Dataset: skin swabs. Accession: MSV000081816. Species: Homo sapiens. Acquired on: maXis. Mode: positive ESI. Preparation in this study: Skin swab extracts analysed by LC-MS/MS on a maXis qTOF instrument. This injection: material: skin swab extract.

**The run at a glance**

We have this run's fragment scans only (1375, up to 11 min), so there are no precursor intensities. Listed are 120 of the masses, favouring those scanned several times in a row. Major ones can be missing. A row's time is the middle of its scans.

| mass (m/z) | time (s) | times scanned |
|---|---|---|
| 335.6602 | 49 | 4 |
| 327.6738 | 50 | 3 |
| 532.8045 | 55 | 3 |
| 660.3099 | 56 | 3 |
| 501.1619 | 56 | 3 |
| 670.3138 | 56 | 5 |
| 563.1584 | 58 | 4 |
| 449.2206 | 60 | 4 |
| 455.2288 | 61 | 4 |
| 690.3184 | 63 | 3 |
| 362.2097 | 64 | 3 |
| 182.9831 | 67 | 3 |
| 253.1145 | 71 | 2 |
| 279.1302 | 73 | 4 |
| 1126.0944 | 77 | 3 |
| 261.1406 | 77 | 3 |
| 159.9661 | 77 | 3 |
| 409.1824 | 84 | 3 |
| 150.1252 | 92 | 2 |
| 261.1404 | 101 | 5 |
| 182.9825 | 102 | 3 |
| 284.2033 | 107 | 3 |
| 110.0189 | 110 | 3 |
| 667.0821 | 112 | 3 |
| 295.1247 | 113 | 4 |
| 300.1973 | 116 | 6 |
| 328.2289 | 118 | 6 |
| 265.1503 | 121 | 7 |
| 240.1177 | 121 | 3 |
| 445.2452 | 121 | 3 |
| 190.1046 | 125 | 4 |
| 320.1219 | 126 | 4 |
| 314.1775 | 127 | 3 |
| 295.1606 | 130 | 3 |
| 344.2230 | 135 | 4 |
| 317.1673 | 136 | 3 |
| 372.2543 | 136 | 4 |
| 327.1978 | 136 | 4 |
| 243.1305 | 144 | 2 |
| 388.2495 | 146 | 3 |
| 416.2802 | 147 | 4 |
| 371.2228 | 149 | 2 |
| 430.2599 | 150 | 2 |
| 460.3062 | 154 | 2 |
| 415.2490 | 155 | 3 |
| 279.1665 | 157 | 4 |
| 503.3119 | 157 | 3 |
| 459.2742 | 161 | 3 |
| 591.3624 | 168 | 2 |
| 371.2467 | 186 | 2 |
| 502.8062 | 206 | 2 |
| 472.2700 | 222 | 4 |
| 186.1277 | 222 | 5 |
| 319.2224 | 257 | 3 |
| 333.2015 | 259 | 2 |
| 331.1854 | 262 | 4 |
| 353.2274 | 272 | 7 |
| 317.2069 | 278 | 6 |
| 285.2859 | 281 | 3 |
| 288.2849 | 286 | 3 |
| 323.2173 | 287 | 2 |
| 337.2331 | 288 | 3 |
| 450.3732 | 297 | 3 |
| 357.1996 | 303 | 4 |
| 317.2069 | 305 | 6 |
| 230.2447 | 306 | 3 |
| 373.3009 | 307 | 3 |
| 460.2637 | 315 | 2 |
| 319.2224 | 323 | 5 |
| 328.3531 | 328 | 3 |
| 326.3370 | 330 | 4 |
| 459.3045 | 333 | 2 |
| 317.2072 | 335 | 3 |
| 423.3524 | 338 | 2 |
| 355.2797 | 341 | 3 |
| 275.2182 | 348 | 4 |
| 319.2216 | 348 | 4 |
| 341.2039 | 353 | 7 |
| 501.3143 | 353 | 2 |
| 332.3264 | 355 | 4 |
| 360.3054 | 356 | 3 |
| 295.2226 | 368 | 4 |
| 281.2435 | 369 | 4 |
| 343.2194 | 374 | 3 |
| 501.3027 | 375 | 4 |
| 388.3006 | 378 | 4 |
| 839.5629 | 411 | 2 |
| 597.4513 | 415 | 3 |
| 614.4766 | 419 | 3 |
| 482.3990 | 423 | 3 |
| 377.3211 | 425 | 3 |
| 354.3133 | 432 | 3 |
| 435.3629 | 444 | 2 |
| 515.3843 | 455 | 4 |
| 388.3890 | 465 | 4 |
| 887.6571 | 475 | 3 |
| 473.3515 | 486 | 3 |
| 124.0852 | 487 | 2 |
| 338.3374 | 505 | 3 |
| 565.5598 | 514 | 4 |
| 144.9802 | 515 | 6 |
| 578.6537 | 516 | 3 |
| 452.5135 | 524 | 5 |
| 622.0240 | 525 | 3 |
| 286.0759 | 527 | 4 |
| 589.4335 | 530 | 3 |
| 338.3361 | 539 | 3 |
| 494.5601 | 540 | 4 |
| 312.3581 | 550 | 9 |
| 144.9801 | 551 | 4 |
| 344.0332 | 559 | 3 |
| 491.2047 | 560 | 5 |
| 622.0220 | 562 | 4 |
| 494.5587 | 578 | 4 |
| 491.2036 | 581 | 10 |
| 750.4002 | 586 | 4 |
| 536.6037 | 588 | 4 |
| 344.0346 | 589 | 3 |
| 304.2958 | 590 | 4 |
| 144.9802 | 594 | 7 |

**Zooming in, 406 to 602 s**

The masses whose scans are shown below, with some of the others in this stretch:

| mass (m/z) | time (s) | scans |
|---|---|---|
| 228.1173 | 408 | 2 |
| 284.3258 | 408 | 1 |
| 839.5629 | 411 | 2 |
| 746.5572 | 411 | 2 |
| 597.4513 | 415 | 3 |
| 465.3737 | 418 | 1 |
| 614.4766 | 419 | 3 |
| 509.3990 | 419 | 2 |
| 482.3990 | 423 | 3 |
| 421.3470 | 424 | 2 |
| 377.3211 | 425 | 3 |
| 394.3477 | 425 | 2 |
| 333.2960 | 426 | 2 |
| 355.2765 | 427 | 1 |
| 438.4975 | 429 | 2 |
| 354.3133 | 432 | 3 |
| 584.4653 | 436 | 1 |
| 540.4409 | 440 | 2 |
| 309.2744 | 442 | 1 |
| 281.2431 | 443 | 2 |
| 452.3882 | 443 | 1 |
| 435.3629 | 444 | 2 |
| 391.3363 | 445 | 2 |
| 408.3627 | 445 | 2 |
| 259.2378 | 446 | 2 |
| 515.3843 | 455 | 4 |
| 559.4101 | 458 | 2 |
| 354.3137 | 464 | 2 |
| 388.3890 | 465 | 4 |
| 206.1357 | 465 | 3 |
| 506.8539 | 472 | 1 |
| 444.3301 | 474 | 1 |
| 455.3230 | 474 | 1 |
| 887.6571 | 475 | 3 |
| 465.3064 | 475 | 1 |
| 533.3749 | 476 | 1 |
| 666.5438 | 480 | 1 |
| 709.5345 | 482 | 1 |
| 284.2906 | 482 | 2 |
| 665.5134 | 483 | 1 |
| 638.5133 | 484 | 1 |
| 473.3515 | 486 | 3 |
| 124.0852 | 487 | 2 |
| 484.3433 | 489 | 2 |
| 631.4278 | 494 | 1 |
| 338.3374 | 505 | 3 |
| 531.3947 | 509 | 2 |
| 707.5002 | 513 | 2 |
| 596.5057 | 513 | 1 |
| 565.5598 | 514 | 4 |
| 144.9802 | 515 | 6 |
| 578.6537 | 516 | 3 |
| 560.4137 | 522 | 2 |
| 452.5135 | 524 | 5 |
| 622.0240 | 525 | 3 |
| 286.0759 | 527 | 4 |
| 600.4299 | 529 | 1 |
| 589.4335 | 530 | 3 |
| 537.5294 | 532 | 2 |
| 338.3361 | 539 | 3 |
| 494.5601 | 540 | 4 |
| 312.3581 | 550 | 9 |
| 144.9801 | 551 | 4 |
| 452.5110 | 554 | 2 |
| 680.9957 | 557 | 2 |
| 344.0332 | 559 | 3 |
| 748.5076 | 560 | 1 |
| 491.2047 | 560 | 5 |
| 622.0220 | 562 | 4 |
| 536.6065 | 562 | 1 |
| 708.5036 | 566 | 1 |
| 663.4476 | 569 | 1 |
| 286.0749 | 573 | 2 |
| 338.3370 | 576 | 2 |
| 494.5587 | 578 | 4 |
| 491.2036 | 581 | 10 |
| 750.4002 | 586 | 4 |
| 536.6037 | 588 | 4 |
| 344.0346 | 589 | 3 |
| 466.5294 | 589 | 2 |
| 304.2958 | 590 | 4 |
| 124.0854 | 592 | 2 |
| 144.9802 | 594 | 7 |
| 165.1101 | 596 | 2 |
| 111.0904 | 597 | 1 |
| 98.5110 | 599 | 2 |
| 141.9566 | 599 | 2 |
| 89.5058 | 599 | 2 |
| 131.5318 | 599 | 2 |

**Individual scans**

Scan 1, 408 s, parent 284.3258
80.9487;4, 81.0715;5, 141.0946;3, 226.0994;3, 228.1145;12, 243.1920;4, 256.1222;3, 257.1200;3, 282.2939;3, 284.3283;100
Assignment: Fragments with one fitting formula: 81.0715 C6H9+.

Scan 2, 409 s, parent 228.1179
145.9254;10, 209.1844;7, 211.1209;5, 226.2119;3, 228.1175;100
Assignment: Tentative composition C9H19NNaO4+. Another ion of the same compound would help confirm this.

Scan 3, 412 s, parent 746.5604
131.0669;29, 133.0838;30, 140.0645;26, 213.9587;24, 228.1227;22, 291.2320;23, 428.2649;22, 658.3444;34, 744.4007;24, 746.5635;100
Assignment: Tentative composition C37H80NO13+. This scan alone may not settle the call.

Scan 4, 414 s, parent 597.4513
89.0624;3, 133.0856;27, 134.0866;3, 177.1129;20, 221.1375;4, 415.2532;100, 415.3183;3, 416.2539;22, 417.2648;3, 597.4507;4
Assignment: Tentative composition C31H65O10+. This scan alone may not settle the call.
Possible structures for C31H64O10 [M+H]+ (probability):
CCCCCCCC(CCCCC)OCCOCCOCCOCCOCCOCCOCCOCCOCCO (0.11)
CCCCCCCCCCCCCOCCOCCOCCOCCOCCOCCOCCOCCOCCO (0.10)
none of these (0.79)
Annotated peaks:
597.4507: C31H65O10+ (precursor)
415.2532: C18H39O10+
177.1129: C8H17O4+
133.0856: C6H13O3+

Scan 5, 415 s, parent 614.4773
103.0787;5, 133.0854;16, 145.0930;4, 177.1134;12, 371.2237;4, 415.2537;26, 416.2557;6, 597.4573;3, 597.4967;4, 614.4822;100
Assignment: Tentative composition C38H64NO5+.

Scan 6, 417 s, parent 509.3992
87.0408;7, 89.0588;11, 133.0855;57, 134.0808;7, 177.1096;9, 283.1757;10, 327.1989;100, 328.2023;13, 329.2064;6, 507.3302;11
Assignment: Tentative composition C34H53O3+. This scan alone may not settle the call.
Annotated peaks:
327.1989: C21H27O3+

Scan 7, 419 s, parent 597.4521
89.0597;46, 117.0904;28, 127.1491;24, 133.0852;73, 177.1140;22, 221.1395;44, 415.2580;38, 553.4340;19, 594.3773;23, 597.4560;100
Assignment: Tentative composition C31H65O10+. This scan alone may not settle the call.
Possible structures for C31H64O10 [M+H]+ (probability):
CCCCCCCC(CCCCC)OCCOCCOCCOCCOCCOCCOCCOCCOCCO (0.09)
CCCCCCCCCCCCCOCCOCCOCCOCCOCCOCCOCCOCCOCCO (0.09)
none of these (0.82)
Annotated peaks:
597.4560: C31H65O10+ (precursor)
553.4340: C29H61O9+ (loss of C2H4O)
415.2580: C18H39O10+
221.1395: C10H21O5+
133.0852: C6H13O3+
127.1491: C9H19+
117.0904: C6H13O2+
89.0597: C4H9O2+

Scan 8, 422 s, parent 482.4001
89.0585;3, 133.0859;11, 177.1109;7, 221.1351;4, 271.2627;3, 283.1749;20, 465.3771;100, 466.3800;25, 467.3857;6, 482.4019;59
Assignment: C25H56NO7+; most likely C25H52O7 as [M+NH4]+. No structure assigned.
Possible structures for C25H52O7 [M+NH4]+ (probability):
CCCCCCCCCCCCCOCCOCCOCCOCCOCCOCCO (0.33)
CC(C)CCCCCCCCCCOCCOCCOCCOCCOCCOCCO (0.15)
none of these (0.52)
Annotated peaks:
482.4019: C25H56NO7+ (precursor)
465.3771: C25H53O7+ (loss of NH3)
283.1749: C12H27O7+

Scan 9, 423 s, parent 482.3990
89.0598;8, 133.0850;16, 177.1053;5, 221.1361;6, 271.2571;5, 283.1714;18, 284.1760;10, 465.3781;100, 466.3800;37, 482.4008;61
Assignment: Tentative composition C25H56NO7+. This scan alone may not settle the call.
Possible structures for C25H52O7 [M+NH4]+ (probability):
CCCCCCCCCCCCCOCCOCCOCCOCCOCCOCCO (0.10)
CCCCCCCCCCCC(C)OCCOCCOCCOCCOCCOCCO (in silico) (0.05)
none of these (0.85)
Annotated peaks:
482.4008: C25H56NO7+ (precursor)
465.3781: C25H53O7+ (loss of NH3)
283.1714: C12H27O7+

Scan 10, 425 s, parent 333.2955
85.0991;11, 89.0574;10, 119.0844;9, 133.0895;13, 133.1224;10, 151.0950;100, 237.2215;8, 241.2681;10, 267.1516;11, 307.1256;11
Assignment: C19H41O4+; most likely C19H40O4 as [M+H]+. No structure assigned. Class: Organooxygen compounds. This scan alone may not settle the call.
Possible structures for C19H40O4 [M+H]+ (probability):
2-[2-(2-tridecoxyethoxy)ethoxy]ethanol, CCCCCCCCCCCCCOCCOCCOCCO (0.35)
none of these (0.65)
Annotated peaks:
237.2215: C16H29O+
151.0950: C6H15O4+
133.1224: C7H17O2+
119.0844: C9H11+

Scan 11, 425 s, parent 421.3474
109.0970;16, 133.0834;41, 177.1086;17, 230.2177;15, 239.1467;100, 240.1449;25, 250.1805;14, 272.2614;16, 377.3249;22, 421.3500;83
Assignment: Tentative composition C23H49O6+. This scan alone may not settle the call.

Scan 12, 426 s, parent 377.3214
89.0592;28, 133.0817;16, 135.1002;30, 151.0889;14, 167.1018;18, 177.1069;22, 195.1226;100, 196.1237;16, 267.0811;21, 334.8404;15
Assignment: C21H45O5+; most likely C21H44O5 as [M+H]+. No structure assigned. Class: Organooxygen compounds. This scan alone may not settle the call.
Possible structures for C21H44O5 [M+H]+ (probability):
2-[2-[2-(2-tridecoxyethoxy)ethoxy]ethoxy]ethanol, CCCCCCCCCCCCCOCCOCCOCCOCCO (0.33)
2-[2-[2-(2-tridecan-5-yloxyethoxy)ethoxy]ethoxy]ethanol, CCCCCCCCC(CCCC)OCCOCCOCCOCCO (0.05)
2-[2-[2-(2-tridecan-7-yloxyethoxy)ethoxy]ethoxy]ethanol, CCCCCCC(CCCCCC)OCCOCCOCCOCCO (0.04)
2-[2-[2-(2-tridecan-6-yloxyethoxy)ethoxy]ethoxy]ethanol, CCCCCCCC(CCCCC)OCCOCCOCCOCCO (0.03)
none of these (0.55)
Annotated peaks:
195.1226: C8H19O5+
135.1002: C6H15O3+

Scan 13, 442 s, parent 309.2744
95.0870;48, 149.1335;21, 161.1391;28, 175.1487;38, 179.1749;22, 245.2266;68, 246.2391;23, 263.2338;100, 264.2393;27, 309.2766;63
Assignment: Mass differences fit C2H6O to 263.2338. Fragments with one fitting formula: 95.0870 C7H11+.

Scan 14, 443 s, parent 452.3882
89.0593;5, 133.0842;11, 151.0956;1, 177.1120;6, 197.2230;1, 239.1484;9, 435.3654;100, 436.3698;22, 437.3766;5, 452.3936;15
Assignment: [M+NH4]+ of C24H50O6; a weak lead is CCCCCCCCCCCCCCOCCOCCOCCOCCOCCO or something close to it.
Annotated peaks:
452.3936: C24H54NO6+ (precursor)
435.3654: C24H51O6+ (loss of NH3)
239.1484: C10H23O6+

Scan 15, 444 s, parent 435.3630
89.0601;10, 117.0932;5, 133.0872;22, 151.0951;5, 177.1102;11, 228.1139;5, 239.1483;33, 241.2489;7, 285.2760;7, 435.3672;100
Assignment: Elutes with scan 14, and the two masses fit one molecule, C24H50O6, as [M+NH4]+ there and [M+H]+ here. So this ion is probably C24H51O6+.
Possible structures for C24H50O6 [M+H]+ (probability):
CCCCCCCCCCCCCCOCCOCCOCCOCCOCCO (0.30)
CCCCCCCCOCCOCCOCCOCCOCCOCCCCCC (0.16)
CCCCCCCOCCOCCOCCOCCOCCOCCCCCCC (0.06)
CCCCCCCCCCOCCOCCOCCOCCOCCOCCCC (0.03)
none of these (0.45)
Annotated peaks:
435.3672: C24H51O6+ (precursor)
285.2760: C18H37O2+
239.1483: C10H23O6+
151.0951: C6H15O4+

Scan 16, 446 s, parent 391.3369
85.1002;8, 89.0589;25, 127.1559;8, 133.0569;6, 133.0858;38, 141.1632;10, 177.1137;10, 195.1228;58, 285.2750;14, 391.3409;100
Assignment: Tentative composition C22H47O5+. Possibly formed in the source.
Annotated peaks:
391.3409: C22H47O5+ (precursor)
195.1228: C8H19O5+
141.1632: C10H21+
85.1002: C6H13+

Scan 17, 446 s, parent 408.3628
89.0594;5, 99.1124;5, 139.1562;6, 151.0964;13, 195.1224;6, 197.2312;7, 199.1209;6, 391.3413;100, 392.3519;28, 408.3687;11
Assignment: C22H50NO5+; most likely C22H46O5 as [M+NH4]+. No structure assigned. This scan alone may not settle the call.
Possible structures for C22H46O5 [M+NH4]+ (probability):
2-[2-[2-(2-tetradecoxyethoxy)ethoxy]ethoxy]ethanol, CCCCCCCCCCCCCCOCCOCCOCCOCCO (0.49)
none of these (0.51)
Annotated peaks:
408.3687: C22H50NO5+ (precursor)
391.3413: C22H47O5+ (loss of NH3)
195.1224: C8H19O5+
151.0964: C6H15O4+

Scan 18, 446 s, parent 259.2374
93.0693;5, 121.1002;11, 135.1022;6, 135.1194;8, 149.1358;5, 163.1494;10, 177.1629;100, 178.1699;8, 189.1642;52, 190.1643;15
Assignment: Tentative formulas, best first: C14H31N2O2+ 0.14.

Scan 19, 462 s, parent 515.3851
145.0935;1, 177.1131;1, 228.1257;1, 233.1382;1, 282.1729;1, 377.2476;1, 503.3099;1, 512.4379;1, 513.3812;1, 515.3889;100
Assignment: Tentative composition C27H56NaO7+. Another ion of the same compound would help confirm this.

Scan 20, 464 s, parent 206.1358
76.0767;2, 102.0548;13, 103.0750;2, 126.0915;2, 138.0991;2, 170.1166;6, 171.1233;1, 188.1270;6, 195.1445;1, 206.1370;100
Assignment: Likely Dexpanthenol, CC(C)(CO)C(O)C(=O)NCCCO or a close isomer (C9H19NO4, [M+H]+).
Possible structures for C9H19NO4 [M+H]+ (probability):
Dexpanthenol, CC(C)(CO)C(O)C(=O)NCCCO (0.41)
none of these (0.59)
Annotated peaks:
206.1370: C9H20NO4+ (precursor)
188.1270: C9H18NO3+ (loss of H2O)
170.1166: C9H16NO2+ (loss of 2 H2O)
126.0915: C7H12NO+
103.0750: C5H11O2+
102.0548: C4H8NO2+
76.0767: C3H10NO+

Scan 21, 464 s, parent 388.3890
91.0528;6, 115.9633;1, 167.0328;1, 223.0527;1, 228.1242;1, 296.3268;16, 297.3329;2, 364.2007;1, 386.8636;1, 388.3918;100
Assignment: Ion formula C27H50N+; adduct and structure open. This scan alone may not settle the call.

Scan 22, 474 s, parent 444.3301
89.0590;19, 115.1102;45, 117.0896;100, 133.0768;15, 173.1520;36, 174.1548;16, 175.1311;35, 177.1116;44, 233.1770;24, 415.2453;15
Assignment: Fragments with one fitting formula: 89.0590 C4H9O2+. Commonly read as 89.0590 (polyethylene glycol unit), though other structures fit.

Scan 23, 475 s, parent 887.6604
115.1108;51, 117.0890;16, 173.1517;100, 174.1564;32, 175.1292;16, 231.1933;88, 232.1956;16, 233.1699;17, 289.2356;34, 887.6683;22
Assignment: Tentative composition C46H95O15+.
Possible structures for C46H94O15 [M+H]+ (probability):
CCCCOCC(C)OCC(C)OCC(C)OCC(C)OCC(C)OCC(C)OCC(C)OCC(C)OCC(C)OCC(C)OCC(C)OCC(C)OCC(C)OCC(C)O (0.37)
CCCCOC(C)COC(C)COC(C)COC(C)COC(C)COC(C)COC(C)COC(C)COC(C)COC(C)COC(C)COC(C)COC(C)COC(C)CO (0.14)
none of these (0.49)
Annotated peaks:
289.2356: C16H33O4+
231.1933: C13H27O3+
173.1517: C10H21O2+
117.0890: C6H13O2+
115.1108: C7H15O+

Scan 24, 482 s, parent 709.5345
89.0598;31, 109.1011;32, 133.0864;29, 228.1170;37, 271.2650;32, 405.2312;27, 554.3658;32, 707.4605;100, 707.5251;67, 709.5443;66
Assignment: Fragments with one fitting formula: 89.0598 C4H9O2+. Commonly read as 89.0598 (polyethylene glycol unit), though other structures fit.

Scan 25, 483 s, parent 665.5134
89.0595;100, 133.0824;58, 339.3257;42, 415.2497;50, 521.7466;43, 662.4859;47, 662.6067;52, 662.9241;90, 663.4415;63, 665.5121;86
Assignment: Fragments with one fitting formula: 89.0595 C4H9O2+. Commonly read as 89.0595 (polyethylene glycol unit), though other structures fit.

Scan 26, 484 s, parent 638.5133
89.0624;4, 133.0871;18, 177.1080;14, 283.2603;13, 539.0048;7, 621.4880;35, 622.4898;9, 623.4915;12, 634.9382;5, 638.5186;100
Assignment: Mass differences fit NH3 to 621.4880.

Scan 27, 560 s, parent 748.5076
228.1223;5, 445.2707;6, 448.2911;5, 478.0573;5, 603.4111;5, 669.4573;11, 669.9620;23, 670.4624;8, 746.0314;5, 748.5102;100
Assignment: Mass differences fit C6H6 to 670.4624.

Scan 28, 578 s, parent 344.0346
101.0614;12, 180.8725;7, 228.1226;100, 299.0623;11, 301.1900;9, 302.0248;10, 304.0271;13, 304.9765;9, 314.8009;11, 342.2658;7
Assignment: Mass differences fit C2H2O to 302.0248. Fragments with one fitting formula: 101.0614 C5H9O2+.

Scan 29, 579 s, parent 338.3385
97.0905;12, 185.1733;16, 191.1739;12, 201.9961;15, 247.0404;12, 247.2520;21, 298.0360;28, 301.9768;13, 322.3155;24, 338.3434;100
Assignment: Tentative composition C22H44NO+. This scan alone may not settle the call. Some main peaks are unassigned, so the spectrum may be mixed.

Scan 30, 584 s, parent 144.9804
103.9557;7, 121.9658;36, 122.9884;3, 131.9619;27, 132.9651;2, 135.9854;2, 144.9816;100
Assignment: Reads as inorganic or metal-containing ion.

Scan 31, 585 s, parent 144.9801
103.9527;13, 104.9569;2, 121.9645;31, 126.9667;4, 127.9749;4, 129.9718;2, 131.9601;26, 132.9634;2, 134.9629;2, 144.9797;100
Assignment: Reads as inorganic or metal-containing ion.

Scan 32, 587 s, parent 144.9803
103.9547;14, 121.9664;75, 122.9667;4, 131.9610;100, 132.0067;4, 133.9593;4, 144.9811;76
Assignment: Probably not a sample metabolite as such: iron adduct ion, FeC3H7NO2+. This scan alone may not settle the call.

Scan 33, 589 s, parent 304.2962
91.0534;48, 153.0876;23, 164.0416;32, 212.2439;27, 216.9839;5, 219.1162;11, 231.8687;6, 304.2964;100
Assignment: Tentative composition C21H38N+. This scan alone may not settle the call.

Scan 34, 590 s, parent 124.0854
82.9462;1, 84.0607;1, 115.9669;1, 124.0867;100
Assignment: Tentative composition C6H10N3+. This scan alone may not settle the call.

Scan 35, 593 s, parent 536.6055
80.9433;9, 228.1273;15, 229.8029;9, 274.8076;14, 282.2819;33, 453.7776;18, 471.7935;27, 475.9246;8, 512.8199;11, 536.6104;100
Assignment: Tentative composition C37H78N+. This scan alone may not settle the call. Some main peaks are unassigned, so the spectrum may be mixed.

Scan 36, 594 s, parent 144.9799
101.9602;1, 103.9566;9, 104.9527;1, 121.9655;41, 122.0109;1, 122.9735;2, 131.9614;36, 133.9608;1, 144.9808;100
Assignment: Reads as inorganic or metal-containing ion. This scan alone may not settle the call.

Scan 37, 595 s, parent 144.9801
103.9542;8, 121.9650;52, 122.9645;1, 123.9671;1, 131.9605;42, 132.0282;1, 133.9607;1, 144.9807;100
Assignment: Reads as inorganic or metal-containing ion.

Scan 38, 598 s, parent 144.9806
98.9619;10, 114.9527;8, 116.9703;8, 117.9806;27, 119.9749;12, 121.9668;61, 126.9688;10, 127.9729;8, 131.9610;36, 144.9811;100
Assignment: Reads as inorganic or metal-containing ion.

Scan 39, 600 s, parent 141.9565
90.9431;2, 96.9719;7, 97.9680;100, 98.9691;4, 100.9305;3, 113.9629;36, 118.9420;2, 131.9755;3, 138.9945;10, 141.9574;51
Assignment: Reads as inorganic or metal-containing ion.

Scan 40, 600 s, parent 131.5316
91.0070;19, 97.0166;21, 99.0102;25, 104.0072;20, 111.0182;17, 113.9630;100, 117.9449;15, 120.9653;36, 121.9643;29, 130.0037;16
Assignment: Reads as inorganic or metal-containing ion. This scan alone may not settle the call.

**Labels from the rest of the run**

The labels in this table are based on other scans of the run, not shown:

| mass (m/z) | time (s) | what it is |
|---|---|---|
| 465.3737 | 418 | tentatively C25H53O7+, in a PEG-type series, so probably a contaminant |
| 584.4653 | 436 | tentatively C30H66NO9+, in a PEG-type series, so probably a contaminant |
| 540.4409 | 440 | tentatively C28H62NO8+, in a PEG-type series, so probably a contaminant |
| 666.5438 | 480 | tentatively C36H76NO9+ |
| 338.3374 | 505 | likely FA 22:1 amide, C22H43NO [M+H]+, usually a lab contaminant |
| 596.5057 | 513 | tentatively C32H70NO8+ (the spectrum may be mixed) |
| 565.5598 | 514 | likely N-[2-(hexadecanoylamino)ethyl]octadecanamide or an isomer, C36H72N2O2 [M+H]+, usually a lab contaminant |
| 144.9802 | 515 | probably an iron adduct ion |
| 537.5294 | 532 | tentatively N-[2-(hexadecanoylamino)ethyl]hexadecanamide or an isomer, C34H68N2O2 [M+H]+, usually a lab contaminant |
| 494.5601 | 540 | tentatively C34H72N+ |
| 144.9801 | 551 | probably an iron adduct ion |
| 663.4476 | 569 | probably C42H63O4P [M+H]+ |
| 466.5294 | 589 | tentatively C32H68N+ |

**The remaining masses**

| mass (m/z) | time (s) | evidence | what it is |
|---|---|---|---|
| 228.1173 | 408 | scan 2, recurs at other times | tentatively C9H19NNaO4+ (perhaps background, or a peak's tail) |
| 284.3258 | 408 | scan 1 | unknown |
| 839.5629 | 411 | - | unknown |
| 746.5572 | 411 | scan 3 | tentatively C37H80NO13+ |
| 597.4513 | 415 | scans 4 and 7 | tentatively C31H65O10+, in a PEG-type series, so probably a contaminant |
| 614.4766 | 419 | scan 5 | tentatively C38H64NO5+ |
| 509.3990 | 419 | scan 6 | tentatively C34H53O3+, in a PEG-type series, so probably a contaminant |
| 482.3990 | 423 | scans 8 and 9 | probably C25H52O7 [M+NH4]+ |
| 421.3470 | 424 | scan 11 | tentatively C23H49O6+, in a PEG-type series, so probably a contaminant |
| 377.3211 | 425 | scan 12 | probably C21H44O5 [M+H]+, in a PEG-type series, so probably a contaminant |
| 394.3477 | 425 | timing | probably [M+NH4]+ of the molecule that gives 377.3211 (C21H44O5), in a PEG-type series, so probably a contaminant |
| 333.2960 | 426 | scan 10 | probably C19H40O4 [M+H]+, in a PEG-type series, so probably a contaminant |
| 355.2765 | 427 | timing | probably [M+Na]+ of the molecule that gives 333.2960 (C19H40O4), in a PEG-type series, so probably a contaminant |
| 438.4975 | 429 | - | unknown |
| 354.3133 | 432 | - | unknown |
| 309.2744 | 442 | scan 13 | unknown |
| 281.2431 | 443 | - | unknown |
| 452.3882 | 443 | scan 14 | tentatively CCCCCCCCCCCCCCOCCOCCOCCOCCOCCO or an isomer, C24H50O6 [M+NH4]+, usually a lab contaminant |
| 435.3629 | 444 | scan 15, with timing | probably [M+H]+ of the molecule that gives 452.3882 (tentatively CCCCCCCCCCCCCCOCCOCCOCCOCCOCCO or an isomer), usually a lab contaminant |
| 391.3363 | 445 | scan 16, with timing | probably [M+H]+ of the molecule that gives 408.3627 (C22H46O5), in a PEG-type series, so probably a contaminant |
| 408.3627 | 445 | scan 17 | probably C22H46O5 [M+NH4]+, in a PEG-type series, so probably a contaminant |
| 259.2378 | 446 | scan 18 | unknown |
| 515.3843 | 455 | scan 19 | tentatively C27H56NaO7+ |
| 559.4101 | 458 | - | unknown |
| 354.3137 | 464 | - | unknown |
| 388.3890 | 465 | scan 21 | probably C27H50N+ |
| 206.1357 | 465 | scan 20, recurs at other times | likely Dexpanthenol or an isomer, C9H19NO4 [M+H]+ (perhaps background, or a peak's tail) |
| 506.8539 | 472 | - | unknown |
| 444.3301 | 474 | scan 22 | unknown |
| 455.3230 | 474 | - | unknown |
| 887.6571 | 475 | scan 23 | tentatively C46H95O15+ |
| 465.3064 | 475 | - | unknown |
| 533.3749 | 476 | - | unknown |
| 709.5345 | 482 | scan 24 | unknown |
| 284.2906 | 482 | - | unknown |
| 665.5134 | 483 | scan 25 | unknown |
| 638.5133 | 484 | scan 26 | unknown |
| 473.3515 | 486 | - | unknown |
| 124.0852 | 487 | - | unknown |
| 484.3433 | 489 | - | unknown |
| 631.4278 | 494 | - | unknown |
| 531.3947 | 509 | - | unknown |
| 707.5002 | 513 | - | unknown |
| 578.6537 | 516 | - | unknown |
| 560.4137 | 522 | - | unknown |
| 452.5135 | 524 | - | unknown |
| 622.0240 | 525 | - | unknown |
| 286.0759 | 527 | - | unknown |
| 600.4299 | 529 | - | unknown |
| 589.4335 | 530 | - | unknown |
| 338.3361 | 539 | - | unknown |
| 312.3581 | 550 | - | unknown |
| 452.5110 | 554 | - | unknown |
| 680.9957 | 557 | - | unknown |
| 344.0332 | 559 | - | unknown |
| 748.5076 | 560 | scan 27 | unknown |
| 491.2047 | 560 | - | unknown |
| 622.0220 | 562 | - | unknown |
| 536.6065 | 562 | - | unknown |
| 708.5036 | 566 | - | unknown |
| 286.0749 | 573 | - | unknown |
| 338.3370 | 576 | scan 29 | tentatively C22H44NO+ (the spectrum may be mixed) |
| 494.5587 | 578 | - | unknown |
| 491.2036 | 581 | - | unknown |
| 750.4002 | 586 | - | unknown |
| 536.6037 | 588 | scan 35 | tentatively C37H78N+ (the spectrum may be mixed) |
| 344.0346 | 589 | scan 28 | unknown |
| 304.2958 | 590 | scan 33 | tentatively C21H38N+ |
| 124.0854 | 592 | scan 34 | tentatively C6H10N3+ |
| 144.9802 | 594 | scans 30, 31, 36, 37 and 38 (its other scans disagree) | probably an inorganic or metal-containing ion |
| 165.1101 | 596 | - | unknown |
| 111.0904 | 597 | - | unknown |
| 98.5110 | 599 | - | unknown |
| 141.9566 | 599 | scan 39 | probably an inorganic or metal-containing ion |
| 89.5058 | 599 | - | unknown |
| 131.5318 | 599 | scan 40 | probably an inorganic or metal-containing ion |

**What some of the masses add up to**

- At 425 s, 2 masses probably come from one molecule, C21H44O5, in a PEG-type series, so probably a contaminant: 377.3211 [M+H]+ and 394.3477 [M+NH4]+.
- At 426 s, 2 masses probably come from one molecule, C19H40O4, in a PEG-type series, so probably a contaminant: 333.2960 [M+H]+ and 355.2765 [M+Na]+.
- At 443 s, 2 masses probably come from one molecule, tentatively CCCCCCCCCCCCCCOCCOCCOCCOCCOCCO or an isomer (C24H50O6), usually a lab contaminant: 452.3882 [M+NH4]+ and 435.3629 [M+H]+.
- At 445 s, 2 masses probably come from one molecule, C22H46O5, in a PEG-type series, so probably a contaminant: 408.3627 [M+NH4]+ and 391.3363 [M+H]+.